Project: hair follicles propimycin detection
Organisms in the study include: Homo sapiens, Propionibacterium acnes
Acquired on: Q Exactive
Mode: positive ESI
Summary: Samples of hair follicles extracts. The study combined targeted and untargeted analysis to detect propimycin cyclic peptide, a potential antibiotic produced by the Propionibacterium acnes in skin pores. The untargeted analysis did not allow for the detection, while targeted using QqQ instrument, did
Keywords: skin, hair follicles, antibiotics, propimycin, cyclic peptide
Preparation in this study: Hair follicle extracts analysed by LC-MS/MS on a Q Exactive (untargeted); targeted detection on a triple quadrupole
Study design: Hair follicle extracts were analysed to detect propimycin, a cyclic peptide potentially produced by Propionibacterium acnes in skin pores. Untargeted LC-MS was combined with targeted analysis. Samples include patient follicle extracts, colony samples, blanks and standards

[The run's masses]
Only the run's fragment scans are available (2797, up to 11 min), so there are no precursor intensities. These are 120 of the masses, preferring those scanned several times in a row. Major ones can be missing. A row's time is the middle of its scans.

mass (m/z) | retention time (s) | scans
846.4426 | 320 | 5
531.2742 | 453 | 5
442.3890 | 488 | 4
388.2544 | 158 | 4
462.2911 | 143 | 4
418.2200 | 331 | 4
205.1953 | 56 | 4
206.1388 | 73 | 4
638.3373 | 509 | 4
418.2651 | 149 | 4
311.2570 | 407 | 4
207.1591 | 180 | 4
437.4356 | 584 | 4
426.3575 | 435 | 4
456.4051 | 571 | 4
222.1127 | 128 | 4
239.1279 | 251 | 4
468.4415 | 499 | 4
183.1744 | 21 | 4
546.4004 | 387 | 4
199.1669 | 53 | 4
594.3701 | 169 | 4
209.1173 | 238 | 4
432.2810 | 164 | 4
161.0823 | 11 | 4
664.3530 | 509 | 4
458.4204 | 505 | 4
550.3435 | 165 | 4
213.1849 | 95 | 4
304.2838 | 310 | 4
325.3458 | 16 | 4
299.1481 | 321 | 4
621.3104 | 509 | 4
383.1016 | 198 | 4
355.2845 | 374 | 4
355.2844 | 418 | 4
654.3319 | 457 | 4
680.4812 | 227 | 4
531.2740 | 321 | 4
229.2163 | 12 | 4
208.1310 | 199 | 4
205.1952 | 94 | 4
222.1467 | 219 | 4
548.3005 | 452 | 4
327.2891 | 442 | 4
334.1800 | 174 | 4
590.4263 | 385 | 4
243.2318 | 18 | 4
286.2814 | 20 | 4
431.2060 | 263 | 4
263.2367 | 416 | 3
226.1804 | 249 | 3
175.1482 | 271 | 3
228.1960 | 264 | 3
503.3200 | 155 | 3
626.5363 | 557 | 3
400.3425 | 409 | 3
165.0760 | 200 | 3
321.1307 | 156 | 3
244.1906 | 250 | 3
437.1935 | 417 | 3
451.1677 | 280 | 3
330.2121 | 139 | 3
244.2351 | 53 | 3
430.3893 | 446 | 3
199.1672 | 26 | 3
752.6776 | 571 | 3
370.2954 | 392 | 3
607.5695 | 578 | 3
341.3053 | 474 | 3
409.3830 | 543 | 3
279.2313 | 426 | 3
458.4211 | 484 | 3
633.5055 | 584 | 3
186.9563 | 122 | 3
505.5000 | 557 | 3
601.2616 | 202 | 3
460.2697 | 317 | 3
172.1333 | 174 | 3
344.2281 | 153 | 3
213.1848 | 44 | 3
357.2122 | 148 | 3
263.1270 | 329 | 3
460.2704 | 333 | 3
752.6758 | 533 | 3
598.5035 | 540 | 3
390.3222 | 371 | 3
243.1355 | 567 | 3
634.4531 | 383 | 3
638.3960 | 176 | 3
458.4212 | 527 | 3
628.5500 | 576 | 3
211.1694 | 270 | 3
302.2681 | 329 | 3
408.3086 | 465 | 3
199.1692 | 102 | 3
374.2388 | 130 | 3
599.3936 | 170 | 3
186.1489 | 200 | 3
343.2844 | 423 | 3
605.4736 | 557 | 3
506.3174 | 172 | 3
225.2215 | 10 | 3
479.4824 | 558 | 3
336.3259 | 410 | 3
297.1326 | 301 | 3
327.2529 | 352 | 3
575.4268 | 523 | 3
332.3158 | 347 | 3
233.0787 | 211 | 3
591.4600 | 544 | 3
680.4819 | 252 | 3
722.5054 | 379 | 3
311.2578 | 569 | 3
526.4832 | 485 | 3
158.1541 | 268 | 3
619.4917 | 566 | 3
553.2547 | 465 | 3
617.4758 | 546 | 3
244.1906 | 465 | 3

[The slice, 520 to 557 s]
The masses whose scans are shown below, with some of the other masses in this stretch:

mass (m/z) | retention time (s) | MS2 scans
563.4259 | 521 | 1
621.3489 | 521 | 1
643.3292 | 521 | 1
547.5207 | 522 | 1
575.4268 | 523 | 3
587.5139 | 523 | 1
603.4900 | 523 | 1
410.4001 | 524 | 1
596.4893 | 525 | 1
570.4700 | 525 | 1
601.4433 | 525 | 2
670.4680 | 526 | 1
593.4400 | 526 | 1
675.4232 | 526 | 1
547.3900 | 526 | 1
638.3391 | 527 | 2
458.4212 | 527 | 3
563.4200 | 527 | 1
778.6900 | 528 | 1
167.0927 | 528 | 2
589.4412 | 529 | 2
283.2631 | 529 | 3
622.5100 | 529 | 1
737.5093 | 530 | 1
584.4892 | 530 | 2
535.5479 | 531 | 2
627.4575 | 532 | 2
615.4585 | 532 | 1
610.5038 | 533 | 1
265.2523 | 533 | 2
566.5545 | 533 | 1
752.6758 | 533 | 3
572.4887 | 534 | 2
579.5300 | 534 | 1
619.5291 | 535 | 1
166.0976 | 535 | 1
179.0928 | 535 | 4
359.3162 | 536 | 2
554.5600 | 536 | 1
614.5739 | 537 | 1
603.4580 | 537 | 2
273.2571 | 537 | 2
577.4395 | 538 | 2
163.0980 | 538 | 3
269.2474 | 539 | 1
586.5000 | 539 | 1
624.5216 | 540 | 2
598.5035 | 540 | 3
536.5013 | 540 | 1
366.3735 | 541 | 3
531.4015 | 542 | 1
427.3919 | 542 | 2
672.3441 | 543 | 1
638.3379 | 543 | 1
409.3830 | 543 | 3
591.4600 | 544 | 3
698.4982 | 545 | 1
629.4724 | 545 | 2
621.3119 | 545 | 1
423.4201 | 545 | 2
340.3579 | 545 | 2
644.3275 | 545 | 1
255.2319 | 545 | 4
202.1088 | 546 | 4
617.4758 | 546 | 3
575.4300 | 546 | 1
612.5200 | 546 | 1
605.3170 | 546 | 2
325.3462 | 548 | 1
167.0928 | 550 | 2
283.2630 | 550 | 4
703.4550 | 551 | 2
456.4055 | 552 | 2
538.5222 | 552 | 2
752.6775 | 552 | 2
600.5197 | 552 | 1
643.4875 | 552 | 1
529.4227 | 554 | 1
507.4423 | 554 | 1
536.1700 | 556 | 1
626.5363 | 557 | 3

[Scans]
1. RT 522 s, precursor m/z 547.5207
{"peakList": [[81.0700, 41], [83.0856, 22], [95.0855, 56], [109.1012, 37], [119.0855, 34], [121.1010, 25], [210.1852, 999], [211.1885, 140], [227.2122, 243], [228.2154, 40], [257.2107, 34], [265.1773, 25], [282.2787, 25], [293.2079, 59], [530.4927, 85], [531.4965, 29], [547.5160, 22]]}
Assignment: Tentative formulas, best first: C35H67N2O2+, score 0.87. Under C35H67N2O2+: fragment formulas: 530.4927 C35H64NO2+, 227.2122 C13H27N2O+, 210.1852 C13H24NO+, 95.0855 C7H11+, 81.0700 C6H9+. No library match.

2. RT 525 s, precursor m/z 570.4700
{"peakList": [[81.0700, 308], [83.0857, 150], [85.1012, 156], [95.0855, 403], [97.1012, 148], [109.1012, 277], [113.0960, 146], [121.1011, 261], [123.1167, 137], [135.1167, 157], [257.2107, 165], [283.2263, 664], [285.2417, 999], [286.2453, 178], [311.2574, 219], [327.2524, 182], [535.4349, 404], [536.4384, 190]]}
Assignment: Best ion formula, uncertain: C33H64NO6+.
Annotated peaks: 81.0700: C6H9+; 83.0857: C6H11+; 85.1012: C6H13+; 95.0855: C7H11+; 97.1012: C7H13+; 109.1012: C8H13+; 113.0960: C7H13O+; 257.2107: C15H29O3+; 283.2263: C17H31O3+; 285.2417: C17H33O3+; 311.2574: C19H35O3+; 327.2524: C19H35O4+; 535.4349: C33H59O5+ (H2O + NH3 lost)

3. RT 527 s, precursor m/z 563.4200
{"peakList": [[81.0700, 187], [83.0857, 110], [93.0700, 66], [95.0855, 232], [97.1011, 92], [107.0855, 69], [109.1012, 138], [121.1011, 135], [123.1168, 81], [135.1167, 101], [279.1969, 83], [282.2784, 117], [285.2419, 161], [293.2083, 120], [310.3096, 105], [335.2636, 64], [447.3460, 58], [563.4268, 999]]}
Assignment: By mass alone: 109.1012 C8H13+, 107.0855 C8H11+, 97.1011 C7H13+, 95.0855 C7H11+, 93.0700 C7H9+, 83.0857 C6H11+, 81.0700 C6H9+. Formula: undetermined. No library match.

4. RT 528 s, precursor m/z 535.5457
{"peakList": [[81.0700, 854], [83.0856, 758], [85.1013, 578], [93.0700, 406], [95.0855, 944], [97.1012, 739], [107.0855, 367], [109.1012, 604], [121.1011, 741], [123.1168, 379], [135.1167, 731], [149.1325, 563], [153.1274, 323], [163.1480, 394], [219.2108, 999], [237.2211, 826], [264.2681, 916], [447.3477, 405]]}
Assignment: By mass alone: 163.1480 C12H19+, 149.1325 C11H17+, 109.1012 C8H13+, 107.0855 C8H11+, 97.1012 C7H13+, 95.0855 C7H11+, 93.0700 C7H9+, 85.1013 C6H13+, 83.0856 C6H11+, 81.0700 C6H9+. Formula: undetermined. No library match.

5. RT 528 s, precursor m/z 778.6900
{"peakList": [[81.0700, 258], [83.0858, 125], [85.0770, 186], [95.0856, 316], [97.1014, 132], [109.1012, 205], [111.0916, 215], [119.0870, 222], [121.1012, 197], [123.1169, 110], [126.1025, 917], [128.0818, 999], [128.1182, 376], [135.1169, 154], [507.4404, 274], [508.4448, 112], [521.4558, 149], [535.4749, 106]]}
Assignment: Best ion formula, uncertain: C48H92NO6+.

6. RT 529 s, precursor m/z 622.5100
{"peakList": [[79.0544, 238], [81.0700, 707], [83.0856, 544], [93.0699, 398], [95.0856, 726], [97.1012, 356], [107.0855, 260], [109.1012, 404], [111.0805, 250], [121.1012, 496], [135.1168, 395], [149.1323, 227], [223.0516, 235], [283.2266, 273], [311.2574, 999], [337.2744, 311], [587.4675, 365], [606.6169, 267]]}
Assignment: By mass alone: 149.1323 C11H17+, 109.1012 C8H13+, 107.0855 C8H11+, 97.1012 C7H13+, 95.0856 C7H11+, 93.0699 C7H9+, 83.0856 C6H11+, 81.0700 C6H9+, 79.0544 C6H7+. Formula: undetermined. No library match.

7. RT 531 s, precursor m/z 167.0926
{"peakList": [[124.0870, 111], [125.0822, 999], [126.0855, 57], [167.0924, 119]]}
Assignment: C7H11N4O+; most likely C7H10N4O as [M+H]+. No structure assigned. Estimated probability 0.95. Class: Organonitrogen compounds.
Annotated peaks: 124.0870: C6H10N3+ (HNCO lost); 125.0822: C5H9N4+ (C2H2O lost); 167.0924: C7H11N4O+ precursor
Chance of each structure for C7H10N4O [M+H]+: 0.06 CC(=O)Nc1nc(C)nc(C)n1 (in silico); 0.05 CC(=O)Nc1nnc(C)c(C)n1 (in silico); 0.04 N-[6-(methylamino)pyrimidin-4-yl]acetamide, CNc1cc(NC(C)=O)ncn1; 0.85 other

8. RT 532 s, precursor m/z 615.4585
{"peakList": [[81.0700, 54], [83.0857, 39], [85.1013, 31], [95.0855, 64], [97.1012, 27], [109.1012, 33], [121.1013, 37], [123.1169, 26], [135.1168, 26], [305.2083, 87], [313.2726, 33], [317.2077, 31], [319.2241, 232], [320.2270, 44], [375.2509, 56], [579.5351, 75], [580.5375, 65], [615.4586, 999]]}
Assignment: The ion is C36H64NaO6+. Estimated probability 0.92. Class: Glycerolipids.
Annotated peaks: 81.0700: C6H9+; 83.0857: C6H11+; 85.1013: C6H13+; 95.0855: C7H11+; 97.1012: C7H13+; 109.1012: C8H13+; 305.2083: C17H30NaO3+; 313.2726: C19H37O3+; 317.2077: C18H30NaO3+; 319.2241: C18H32NaO3+; 615.4586: C36H64NaO6+ precursor

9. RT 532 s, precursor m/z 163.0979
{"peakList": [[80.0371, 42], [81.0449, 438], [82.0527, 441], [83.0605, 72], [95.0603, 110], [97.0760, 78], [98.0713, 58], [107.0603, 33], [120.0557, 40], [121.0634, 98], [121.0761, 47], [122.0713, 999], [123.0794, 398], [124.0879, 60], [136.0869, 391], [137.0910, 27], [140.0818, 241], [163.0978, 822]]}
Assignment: The ion is C8H11N4+. Estimated probability 1.00.
Annotated peaks: 81.0449: C4H5N2+ (C4H6N2 lost); 83.0605: C4H7N2+ (C4H4N2 lost); 95.0603: C5H7N2+ (C3H4N2 lost); 97.0760: C5H9N2+ (C3H2N2 lost); 98.0713: C4H8N3+ (C4H3N lost); 120.0557: C6H6N3+ (C2H5N lost); 121.0761: C7H9N2+ (CH2N2 lost); 122.0713: C6H8N3+ (C2H3N lost); 123.0794: C6H9N3+•; 124.0879: C6H10N3+ (C2HN lost); 136.0869: C7H10N3+ (HCN lost); 163.0978: C8H11N4+ precursor

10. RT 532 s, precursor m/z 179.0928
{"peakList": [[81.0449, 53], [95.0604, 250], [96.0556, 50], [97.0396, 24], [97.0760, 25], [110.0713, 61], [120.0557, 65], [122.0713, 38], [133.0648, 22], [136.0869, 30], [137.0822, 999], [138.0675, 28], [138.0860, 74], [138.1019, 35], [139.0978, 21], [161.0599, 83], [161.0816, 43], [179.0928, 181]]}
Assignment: The ion is C8H11N4O+. Estimated probability 0.96.
Annotated peaks: 81.0449: C4H5N2+ (C4H6N2O lost); 95.0604: C5H7N2+ (C3H4N2O lost); 96.0556: C4H6N3+ (C4H5NO lost); 110.0713: C5H8N3+ (C3H3NO lost); 120.0557: C6H6N3+ (C2H5NO lost); 137.0822: C6H9N4+ (C2H2O lost); 161.0816: C8H9N4+ (H2O lost); 179.0928: C8H11N4O+ precursor

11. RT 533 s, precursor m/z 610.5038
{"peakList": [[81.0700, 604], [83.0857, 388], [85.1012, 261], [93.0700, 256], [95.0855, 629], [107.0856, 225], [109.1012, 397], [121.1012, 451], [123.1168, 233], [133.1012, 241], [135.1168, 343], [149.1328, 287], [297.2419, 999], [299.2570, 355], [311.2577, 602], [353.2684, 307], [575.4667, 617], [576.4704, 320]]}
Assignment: Best ion formula, uncertain: C36H68NO6+. Estimated probability 0.79.
Annotated peaks: 81.0700: C6H9+; 83.0857: C6H11+; 85.1012: C6H13+; 93.0700: C7H9+; 95.0855: C7H11+; 107.0856: C8H11+; 109.1012: C8H13+; 133.1012: C10H13+; 149.1328: C11H17+; 297.2419: C18H33O3+; 299.2570: C18H35O3+; 311.2577: C19H35O3+; 353.2684: C21H37O4+; 575.4667: C36H63O5+ (H2O + NH3 lost)

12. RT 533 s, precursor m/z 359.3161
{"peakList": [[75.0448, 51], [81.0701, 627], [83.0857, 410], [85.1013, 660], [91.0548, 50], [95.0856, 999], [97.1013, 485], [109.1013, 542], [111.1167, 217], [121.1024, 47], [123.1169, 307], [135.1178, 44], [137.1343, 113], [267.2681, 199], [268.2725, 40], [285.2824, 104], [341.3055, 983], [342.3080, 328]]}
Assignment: [M+H]+ of C21H42O4. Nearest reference: MG 18:0; the fit is partial.
Annotated peaks: 75.0448: C3H7O2+; 81.0701: C6H9+; 83.0857: C6H11+; 85.1013: C6H13+; 95.0856: C7H11+; 97.1013: C7H13+; 109.1013: C8H13+; 111.1167: C8H15+; 267.2681: C18H35O+ (C3H8O3 lost); 341.3055: C21H41O3+ (H2O lost)

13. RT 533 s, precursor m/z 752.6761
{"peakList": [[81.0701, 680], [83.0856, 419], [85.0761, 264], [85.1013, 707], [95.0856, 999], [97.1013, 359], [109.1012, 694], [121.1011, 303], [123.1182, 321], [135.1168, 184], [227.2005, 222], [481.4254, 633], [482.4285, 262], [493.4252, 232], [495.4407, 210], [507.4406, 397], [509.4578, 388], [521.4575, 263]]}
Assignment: [M+NH4]+ of TG 43:1, C46H86O6 (rule-based lipid annotation).
Annotated peaks: 81.0701: C6H9+; 83.0856: C6H11+; 85.1013: C6H13+; 95.0856: C7H11+; 97.1013: C7H13+; 109.1012: C8H13+; 227.2005: C14H27O2+; 481.4254: C30H57O4+; 493.4252: C31H57O4+; 495.4407: C31H59O4+; 507.4406: C32H59O4+; 509.4578: C32H61O4+; 521.4575: C33H61O4+

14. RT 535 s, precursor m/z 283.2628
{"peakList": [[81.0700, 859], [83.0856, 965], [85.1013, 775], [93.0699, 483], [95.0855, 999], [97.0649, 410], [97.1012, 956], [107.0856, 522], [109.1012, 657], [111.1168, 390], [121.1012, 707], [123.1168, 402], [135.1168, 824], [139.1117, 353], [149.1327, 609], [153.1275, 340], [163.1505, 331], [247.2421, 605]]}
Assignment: Level 3: C18H34O2 | [M+H]+ | FA 18:1 or isomer. Double-bond position and branching are not determined.
Annotated peaks: 81.0700: C6H9+; 83.0856: C6H11+; 85.1013: C6H13+; 93.0699: C7H9+; 95.0855: C7H11+; 97.0649: C6H9O+; 97.1012: C7H13+; 107.0856: C8H11+; 109.1012: C8H13+; 111.1168: C8H15+; 139.1117: C9H15O+; 149.1327: C11H17+; 247.2421: C18H31+ (2 H2O lost)

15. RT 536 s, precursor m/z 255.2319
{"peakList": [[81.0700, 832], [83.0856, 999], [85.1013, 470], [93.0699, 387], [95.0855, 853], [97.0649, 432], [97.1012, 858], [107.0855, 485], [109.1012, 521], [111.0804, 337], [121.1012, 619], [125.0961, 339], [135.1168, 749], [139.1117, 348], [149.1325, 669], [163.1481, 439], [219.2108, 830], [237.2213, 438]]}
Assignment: The ion is C16H31O2+. Estimated probability 1.00.
Annotated peaks: 81.0700: C6H9+; 83.0856: C6H11+; 85.1013: C6H13+; 93.0699: C7H9+; 95.0855: C7H11+; 97.0649: C6H9O+; 97.1012: C7H13+; 107.0855: C8H11+; 109.1012: C8H13+; 111.0804: C7H11O+; 125.0961: C8H13O+; 139.1117: C9H15O+; 219.2108: C16H27+ (2 H2O lost); 237.2213: C16H29O+ (H2O lost)

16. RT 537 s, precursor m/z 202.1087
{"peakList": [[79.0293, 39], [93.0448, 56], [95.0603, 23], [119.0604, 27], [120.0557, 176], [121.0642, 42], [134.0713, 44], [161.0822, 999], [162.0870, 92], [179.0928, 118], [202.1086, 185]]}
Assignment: The ion is C10H12N5+. Estimated probability 0.99.
Annotated peaks: 93.0448: C5H5N2+; 120.0557: C6H6N3+ (C4H6N2 lost); 134.0713: C7H8N3+ (C3H4N2 lost); 161.0822: C8H9N4+ (C2H3N lost); 202.1086: C10H12N5+ precursor

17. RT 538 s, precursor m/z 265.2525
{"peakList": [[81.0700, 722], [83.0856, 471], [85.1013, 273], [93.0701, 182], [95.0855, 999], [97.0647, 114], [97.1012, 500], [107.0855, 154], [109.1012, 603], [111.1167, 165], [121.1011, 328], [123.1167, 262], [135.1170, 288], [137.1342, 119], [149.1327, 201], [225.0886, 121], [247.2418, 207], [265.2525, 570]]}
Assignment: The ion is C18H33O+. Estimated probability 1.00.
Annotated peaks: 81.0700: C6H9+; 83.0856: C6H11+; 85.1013: C6H13+; 93.0701: C7H9+; 95.0855: C7H11+; 97.0647: C6H9O+; 97.1012: C7H13+; 107.0855: C8H11+; 109.1012: C8H13+; 111.1167: C8H15+; 149.1327: C11H17+; 247.2418: C18H31+ (H2O lost); 265.2525: C18H33O+ precursor

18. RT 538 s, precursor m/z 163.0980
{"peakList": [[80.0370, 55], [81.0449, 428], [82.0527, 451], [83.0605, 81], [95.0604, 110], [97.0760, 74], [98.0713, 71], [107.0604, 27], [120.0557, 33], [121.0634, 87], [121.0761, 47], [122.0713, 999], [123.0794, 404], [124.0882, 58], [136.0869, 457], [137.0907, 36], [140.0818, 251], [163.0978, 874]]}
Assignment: The ion is C8H11N4+. Estimated probability 1.00.
Annotated peaks: 81.0449: C4H5N2+ (C4H6N2 lost); 83.0605: C4H7N2+ (C4H4N2 lost); 95.0604: C5H7N2+ (C3H4N2 lost); 97.0760: C5H9N2+ (C3H2N2 lost); 98.0713: C4H8N3+ (C4H3N lost); 121.0761: C7H9N2+ (CH2N2 lost); 122.0713: C6H8N3+ (C2H3N lost); 123.0794: C6H9N3+•; 136.0869: C7H10N3+ (HCN lost); 163.0978: C8H11N4+ precursor

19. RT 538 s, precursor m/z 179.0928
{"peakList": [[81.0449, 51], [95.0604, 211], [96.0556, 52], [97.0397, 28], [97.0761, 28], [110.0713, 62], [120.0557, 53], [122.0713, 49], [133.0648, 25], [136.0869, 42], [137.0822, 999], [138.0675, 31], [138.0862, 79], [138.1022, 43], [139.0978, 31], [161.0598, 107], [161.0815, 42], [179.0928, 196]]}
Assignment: The ion is C8H11N4O+. Estimated probability 0.96.
Annotated peaks: 81.0449: C4H5N2+ (C4H6N2O lost); 95.0604: C5H7N2+ (C3H4N2O lost); 96.0556: C4H6N3+ (C4H5NO lost); 110.0713: C5H8N3+ (C3H3NO lost); 120.0557: C6H6N3+ (C2H5NO lost); 122.0713: C6H8N3+ (C2H3NO lost); 136.0869: C7H10N3+ (HNCO lost); 137.0822: C6H9N4+ (C2H2O lost); 161.0815: C8H9N4+ (H2O lost); 179.0928: C8H11N4O+ precursor

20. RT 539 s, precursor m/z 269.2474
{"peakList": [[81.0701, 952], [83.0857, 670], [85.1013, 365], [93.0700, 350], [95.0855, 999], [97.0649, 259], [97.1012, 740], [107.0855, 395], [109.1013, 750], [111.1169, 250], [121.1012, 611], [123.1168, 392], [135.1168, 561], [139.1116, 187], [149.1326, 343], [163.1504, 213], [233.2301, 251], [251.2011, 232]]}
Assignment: C17H33O2+; most likely C17H32O2 as [M+H]+. No structure assigned. Estimated probability 0.80.
Annotated peaks: 81.0701: C6H9+; 83.0857: C6H11+; 85.1013: C6H13+; 93.0700: C7H9+; 95.0855: C7H11+; 97.0649: C6H9O+; 97.1012: C7H13+; 107.0855: C8H11+; 109.1013: C8H13+; 111.1169: C8H15+; 139.1116: C9H15O+

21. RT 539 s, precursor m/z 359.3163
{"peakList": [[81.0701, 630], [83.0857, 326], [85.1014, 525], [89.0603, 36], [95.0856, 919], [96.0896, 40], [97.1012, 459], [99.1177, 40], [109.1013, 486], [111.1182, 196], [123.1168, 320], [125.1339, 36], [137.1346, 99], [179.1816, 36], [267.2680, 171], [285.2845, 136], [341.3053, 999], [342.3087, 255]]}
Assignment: Level 3: C21H42O4 | [M+H]+ | MG 18:0 or isomer.
Annotated peaks: 81.0701: C6H9+; 83.0857: C6H11+; 85.1014: C6H13+; 95.0856: C7H11+; 97.1012: C7H13+; 99.1177: C7H15+; 109.1013: C8H13+; 267.2680: C18H35O+ (C3H8O3 lost); 341.3053: C21H41O3+ (H2O lost)

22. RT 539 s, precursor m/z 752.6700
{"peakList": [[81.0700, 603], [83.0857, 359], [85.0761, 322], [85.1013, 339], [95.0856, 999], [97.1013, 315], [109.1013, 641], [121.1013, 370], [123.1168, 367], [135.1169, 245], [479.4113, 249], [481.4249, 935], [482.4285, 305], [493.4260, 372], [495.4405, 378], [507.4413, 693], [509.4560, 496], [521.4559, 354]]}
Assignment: C46H90NO6+; most likely C46H86O6 as [M+NH4]+. No structure assigned. Estimated probability 0.96. Class: Glycerolipids.
Annotated peaks: 81.0700: C6H9+; 83.0857: C6H11+; 85.1013: C6H13+; 95.0856: C7H11+; 97.1013: C7H13+; 109.1013: C8H13+; 479.4113: C30H55O4+; 481.4249: C30H57O4+; 493.4260: C31H57O4+; 495.4405: C31H59O4+; 507.4413: C32H59O4+; 509.4560: C32H61O4+; 521.4559: C33H61O4+

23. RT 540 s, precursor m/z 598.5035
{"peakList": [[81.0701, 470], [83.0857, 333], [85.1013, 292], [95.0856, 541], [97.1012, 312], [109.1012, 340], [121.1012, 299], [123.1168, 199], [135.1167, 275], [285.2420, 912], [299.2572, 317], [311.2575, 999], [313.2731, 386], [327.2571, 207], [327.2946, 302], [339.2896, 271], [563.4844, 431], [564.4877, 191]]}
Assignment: The ion is C35H68NO6+. Estimated probability 0.96. Class: Glycerolipids. This ion alone may not settle the call.
Annotated peaks: 81.0701: C6H9+; 83.0857: C6H11+; 85.1013: C6H13+; 95.0856: C7H11+; 97.1012: C7H13+; 109.1012: C8H13+; 285.2420: C17H33O3+; 299.2572: C18H35O3+; 311.2575: C19H35O3+; 313.2731: C19H37O3+; 327.2571: C22H33NO+•; 339.2896: C21H39O3+

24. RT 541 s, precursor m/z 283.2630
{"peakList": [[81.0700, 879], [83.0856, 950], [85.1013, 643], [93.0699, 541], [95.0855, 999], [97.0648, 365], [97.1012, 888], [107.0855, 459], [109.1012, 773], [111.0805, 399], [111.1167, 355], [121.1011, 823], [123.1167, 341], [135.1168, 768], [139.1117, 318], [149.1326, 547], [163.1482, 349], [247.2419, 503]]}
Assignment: Tentative: FA 18:1 (C18H34O2, [M+H]+).
Annotated peaks: 81.0700: C6H9+; 83.0856: C6H11+; 85.1013: C6H13+; 93.0699: C7H9+; 95.0855: C7H11+; 97.0648: C6H9O+; 97.1012: C7H13+; 107.0855: C8H11+; 109.1012: C8H13+; 111.0805: C7H11O+; 111.1167: C8H15+; 139.1117: C9H15O+; 149.1326: C11H17+; 247.2419: C18H31+ (2 H2O lost)

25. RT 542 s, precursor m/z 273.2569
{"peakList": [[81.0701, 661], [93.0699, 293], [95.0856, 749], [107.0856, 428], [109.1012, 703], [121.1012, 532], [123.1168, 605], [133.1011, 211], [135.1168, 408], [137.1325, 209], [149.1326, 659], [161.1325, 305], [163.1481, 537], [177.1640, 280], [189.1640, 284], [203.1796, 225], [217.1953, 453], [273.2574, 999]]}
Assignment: The ion is C20H33+. Estimated probability 1.00.
Annotated peaks: 81.0701: C6H9+; 93.0699: C7H9+; 95.0856: C7H11+; 107.0856: C8H11+; 109.1012: C8H13+; 133.1011: C10H13+; 137.1325: C10H17+; 149.1326: C11H17+; 161.1325: C12H17+; 163.1481: C12H19+; 177.1640: C13H21+ (C7H12 lost); 189.1640: C14H21+ (C6H12 lost); 203.1796: C15H23+ (C5H10 lost); 217.1953: C16H25+ (C4H8 lost); 273.2574: C20H33+ precursor

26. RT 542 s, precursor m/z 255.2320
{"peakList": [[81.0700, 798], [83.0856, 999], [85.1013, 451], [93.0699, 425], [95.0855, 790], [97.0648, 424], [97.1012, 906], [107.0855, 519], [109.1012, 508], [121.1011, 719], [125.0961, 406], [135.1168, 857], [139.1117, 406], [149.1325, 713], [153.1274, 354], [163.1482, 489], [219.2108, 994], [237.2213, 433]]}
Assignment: The ion is C16H31O2+. Estimated probability 1.00.
Annotated peaks: 81.0700: C6H9+; 83.0856: C6H11+; 85.1013: C6H13+; 93.0699: C7H9+; 95.0855: C7H11+; 97.0648: C6H9O+; 97.1012: C7H13+; 107.0855: C8H11+; 109.1012: C8H13+; 125.0961: C8H13O+; 139.1117: C9H15O+; 153.1274: C10H17O+; 219.2108: C16H27+ (2 H2O lost); 237.2213: C16H29O+ (H2O lost)

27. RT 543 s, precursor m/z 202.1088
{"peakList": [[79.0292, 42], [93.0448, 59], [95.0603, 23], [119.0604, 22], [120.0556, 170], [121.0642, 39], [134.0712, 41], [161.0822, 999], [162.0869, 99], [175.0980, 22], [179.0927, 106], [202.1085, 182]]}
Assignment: The ion is C10H12N5+. Estimated probability 0.99.
Annotated peaks: 79.0292: C4H3N2+; 93.0448: C5H5N2+; 120.0556: C6H6N3+ (C4H6N2 lost); 134.0712: C7H8N3+ (C3H4N2 lost); 161.0822: C8H9N4+ (C2H3N lost); 202.1085: C10H12N5+ precursor

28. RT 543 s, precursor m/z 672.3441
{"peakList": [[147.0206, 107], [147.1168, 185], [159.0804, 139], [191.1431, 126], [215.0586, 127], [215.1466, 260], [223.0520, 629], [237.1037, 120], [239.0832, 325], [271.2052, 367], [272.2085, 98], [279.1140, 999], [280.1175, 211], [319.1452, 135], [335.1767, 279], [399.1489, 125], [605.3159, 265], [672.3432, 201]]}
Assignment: By mass alone: 147.1168 C11H15+. Formula: undetermined. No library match.

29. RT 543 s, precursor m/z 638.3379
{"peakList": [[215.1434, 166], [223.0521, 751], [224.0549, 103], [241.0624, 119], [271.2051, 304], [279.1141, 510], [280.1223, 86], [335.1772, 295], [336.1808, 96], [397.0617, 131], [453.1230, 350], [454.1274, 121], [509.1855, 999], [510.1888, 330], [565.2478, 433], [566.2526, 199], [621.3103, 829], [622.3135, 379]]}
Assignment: [M+NH4]+ of C33H50O7P2; best candidate, uncertain: CC(C)(C)c1ccc(OP2OCC3(CO2)COP(=O)(Oc2ccc(C(C)(C)C)cc2C(C)(C)C)OC3)c(C(C)(C)C)c1. Estimated probability 0.54.
Annotated peaks: 215.1434: C15H19O+; 223.0521: C11H12O3P+; 241.0624: C11H14O4P+; 271.2051: C19H27O+; 279.1141: C15H20O3P+; 280.1223: C11H24NO3P2+; 335.1772: C19H28O3P+; 397.0617: C17H19O7P2+; 453.1230: C21H27O7P2+; 509.1855: C25H35O7P2+; 565.2478: C29H43O7P2+ (C4H11N lost); 621.3103: C33H51O7P2+ (NH3 lost)
Chance of each structure for C33H50O7P2 [M+NH4]+: 0.54 CC(C)(C)c1ccc(OP2OCC3(CO2)COP(=O)(Oc2ccc(C(C)(C)C)cc2C(C)(C)C)OC3)c(C(C)(C)C)c1; 0.46 other

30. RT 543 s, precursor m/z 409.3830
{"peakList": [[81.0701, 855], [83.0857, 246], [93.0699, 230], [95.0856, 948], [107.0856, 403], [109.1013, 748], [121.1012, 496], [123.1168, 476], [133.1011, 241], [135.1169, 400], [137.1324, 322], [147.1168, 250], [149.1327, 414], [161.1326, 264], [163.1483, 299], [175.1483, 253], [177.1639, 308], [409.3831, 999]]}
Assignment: The ion is C30H49+. Estimated probability 1.00.
Annotated peaks: 81.0701: C6H9+; 83.0857: C6H11+; 93.0699: C7H9+; 95.0856: C7H11+; 107.0856: C8H11+; 109.1013: C8H13+; 133.1011: C10H13+; 137.1324: C10H17+; 147.1168: C11H15+; 149.1327: C11H17+; 161.1326: C12H17+; 163.1483: C12H19+; 175.1483: C13H19+; 177.1639: C13H21+; 409.3831: C30H49+ precursor

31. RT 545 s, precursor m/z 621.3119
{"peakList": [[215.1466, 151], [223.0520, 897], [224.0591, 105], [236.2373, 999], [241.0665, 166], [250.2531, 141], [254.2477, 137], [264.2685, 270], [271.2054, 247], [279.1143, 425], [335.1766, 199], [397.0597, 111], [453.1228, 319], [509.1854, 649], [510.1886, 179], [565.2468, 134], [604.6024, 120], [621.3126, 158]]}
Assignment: Appears at about the same time as scan 29, and together they fit one molecule, C33H50O7P2, as [M+NH4]+ there and [M+H]+ here. The ion is then C33H51O7P2+.
Annotated peaks: 223.0520: C11H12O3P+; 224.0591: C11H13O3P+•; 271.2054: C19H27O+; 279.1143: C15H20O3P+; 397.0597: C17H19O7P2+; 453.1228: C21H27O7P2+; 509.1854: C25H35O7P2+; 565.2468: C29H43O7P2+ (C4H8 lost); 621.3126: C33H51O7P2+ precursor
Chance of each structure for C33H50O7P2 [M+H]+: 0.29 CC(C)(C)c1ccc(OP2OCC3(CO2)COP(=O)(Oc2ccc(C(C)(C)C)cc2C(C)(C)C)OC3)c(C(C)(C)C)c1; 0.03 CC(C)(C)c1ccc(OP2(=O)OCC3(CO2)COP(=O)(c2ccc(C(C)(C)C)cc2C(C)(C)C)OC3)c(C(C)(C)C)c1 (in silico); 0.68 other

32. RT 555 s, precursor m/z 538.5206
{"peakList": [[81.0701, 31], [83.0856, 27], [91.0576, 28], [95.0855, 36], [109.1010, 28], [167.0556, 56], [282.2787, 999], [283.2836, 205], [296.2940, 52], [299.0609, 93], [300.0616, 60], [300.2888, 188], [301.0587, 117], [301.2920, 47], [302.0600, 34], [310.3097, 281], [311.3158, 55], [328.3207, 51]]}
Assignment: C34H68NO3+; most likely C34H67NO3 as [M+H]+. No structure assigned. Estimated probability 0.91.
Annotated peaks: 282.2787: C18H36NO+; 296.2940: C19H38NO+; 300.2888: C18H38NO2+; 310.3097: C20H40NO+; 328.3207: C20H42NO2+
Chance of each structure for C34H67NO3 [M+H]+: 0.24 2-(hexadecanoylamino)ethyl hexadecanoate, CCCCCCCCCCCCCCCC(=O)NCCOC(=O)CCCCCCCCCCCCCCC; 0.06 N-hexadecanoyl-N-(2-hydroxyethyl)hexadecanamide, CCCCCCCCCCCCCCCC(=O)N(CCO)C(=O)CCCCCCCCCCCCCCC; 0.70 other

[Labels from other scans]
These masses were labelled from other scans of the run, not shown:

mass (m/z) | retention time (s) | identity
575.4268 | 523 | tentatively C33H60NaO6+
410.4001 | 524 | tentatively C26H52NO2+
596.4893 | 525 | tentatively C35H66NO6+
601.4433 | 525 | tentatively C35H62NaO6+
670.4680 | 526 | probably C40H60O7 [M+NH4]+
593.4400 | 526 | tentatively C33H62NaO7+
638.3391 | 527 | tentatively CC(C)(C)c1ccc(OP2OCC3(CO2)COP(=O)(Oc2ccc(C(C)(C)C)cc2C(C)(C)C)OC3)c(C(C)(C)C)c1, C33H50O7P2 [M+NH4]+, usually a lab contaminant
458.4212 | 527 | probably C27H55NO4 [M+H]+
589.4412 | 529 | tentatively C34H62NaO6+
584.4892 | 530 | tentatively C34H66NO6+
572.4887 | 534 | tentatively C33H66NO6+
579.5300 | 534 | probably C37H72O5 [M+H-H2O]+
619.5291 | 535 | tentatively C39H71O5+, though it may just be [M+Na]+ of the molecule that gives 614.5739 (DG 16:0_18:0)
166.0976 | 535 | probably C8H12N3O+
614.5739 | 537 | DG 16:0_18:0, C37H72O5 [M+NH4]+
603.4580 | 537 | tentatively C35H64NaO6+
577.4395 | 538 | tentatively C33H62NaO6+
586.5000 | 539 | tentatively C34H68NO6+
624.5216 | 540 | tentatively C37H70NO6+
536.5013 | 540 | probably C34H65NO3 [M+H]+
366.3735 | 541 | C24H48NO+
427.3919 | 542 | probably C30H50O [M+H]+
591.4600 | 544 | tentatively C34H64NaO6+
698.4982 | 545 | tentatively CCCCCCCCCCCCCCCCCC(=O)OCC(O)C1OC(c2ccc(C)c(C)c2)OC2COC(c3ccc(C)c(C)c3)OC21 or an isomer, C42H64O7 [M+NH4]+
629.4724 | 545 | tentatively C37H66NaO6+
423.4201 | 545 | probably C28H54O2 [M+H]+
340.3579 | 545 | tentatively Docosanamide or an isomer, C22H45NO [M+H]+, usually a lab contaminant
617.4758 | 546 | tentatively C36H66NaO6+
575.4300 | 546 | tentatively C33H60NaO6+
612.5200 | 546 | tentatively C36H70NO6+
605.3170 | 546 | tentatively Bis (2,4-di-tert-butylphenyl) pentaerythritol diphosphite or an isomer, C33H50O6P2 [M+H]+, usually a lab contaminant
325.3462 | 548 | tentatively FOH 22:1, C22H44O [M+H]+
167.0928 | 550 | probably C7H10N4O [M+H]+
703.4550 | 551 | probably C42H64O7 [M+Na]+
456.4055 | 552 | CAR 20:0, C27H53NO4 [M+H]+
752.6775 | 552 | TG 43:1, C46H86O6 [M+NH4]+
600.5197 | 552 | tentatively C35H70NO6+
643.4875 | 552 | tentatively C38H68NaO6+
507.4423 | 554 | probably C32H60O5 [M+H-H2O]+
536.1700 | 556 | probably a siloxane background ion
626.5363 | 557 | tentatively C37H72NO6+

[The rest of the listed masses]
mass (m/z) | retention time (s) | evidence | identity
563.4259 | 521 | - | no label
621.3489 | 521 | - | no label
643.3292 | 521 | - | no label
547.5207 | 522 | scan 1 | no label
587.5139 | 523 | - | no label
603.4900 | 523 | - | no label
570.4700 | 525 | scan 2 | tentatively C33H64NO6+
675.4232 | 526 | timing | probably [M+Na]+ of the molecule that gives 670.4680 (C40H60O7)
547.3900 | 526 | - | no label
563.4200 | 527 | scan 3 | no label
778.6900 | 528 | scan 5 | tentatively C48H92NO6+
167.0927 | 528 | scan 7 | probably C7H10N4O [M+H]+
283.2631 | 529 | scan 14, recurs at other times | tentatively FA 18:1 or an isomer, C18H34O2 [M+H]+ (perhaps background, or a peak's tail)
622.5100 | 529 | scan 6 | no label
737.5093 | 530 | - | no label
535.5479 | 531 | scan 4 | no label
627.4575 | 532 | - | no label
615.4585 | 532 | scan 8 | C36H64NaO6+
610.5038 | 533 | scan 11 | tentatively C36H68NO6+
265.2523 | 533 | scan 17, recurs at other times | C18H33O+ (perhaps background, or a peak's tail)
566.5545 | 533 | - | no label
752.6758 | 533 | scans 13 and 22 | TG 43:1, C46H86O6 [M+NH4]+
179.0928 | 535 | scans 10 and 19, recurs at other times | C8H11N4O+ (perhaps background, or a peak's tail)
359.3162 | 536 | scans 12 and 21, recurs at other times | tentatively MG 18:0 or an isomer, C21H42O4 [M+H]+ (perhaps background, or a peak's tail)
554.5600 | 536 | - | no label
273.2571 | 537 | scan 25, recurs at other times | C20H33+ (perhaps background, or a peak's tail)
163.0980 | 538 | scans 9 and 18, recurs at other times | C8H11N4+ (perhaps background, or a peak's tail)
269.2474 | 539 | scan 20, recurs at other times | probably C17H32O2 [M+H]+ (perhaps background, or a peak's tail)
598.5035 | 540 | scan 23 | probably C35H68NO6+
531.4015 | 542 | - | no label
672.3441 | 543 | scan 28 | no label
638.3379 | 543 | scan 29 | tentatively CC(C)(C)c1ccc(OP2OCC3(CO2)COP(=O)(Oc2ccc(C(C)(C)C)cc2C(C)(C)C)OC3)c(C(C)(C)C)c1, C33H50O7P2 [M+NH4]+, usually a lab contaminant
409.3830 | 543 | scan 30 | C30H49+
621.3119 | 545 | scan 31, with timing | probably [M+H]+ of the molecule that gives 638.3379 (C33H50O7P2), usually a lab contaminant
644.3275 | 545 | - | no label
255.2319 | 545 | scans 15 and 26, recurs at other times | C16H31O2+ (perhaps background, or a peak's tail)
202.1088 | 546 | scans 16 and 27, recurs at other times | C10H12N5+ (perhaps background, or a peak's tail)
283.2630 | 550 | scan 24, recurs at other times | tentatively FA 18:1 or an isomer, C18H34O2 [M+H]+ (perhaps background, or a peak's tail)
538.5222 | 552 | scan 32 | probably C34H67NO3 [M+H]+
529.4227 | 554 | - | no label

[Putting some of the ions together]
- At 526 s, 2 masses probably come from one molecule, C40H60O7: 670.4680 [M+NH4]+ and 675.4232 [M+Na]+.
- At 543 s, 2 masses probably come from one molecule, tentatively CC(C)(C)c1ccc(OP2OCC3(CO2)COP(=O)(Oc2ccc(C(C)(C)C)cc2C(C)(C)C)OC3)c(C(C)(C)C)c1 (C33H50O7P2), usually a lab contaminant: 638.3379 [M+NH4]+ and 621.3119 [M+H]+.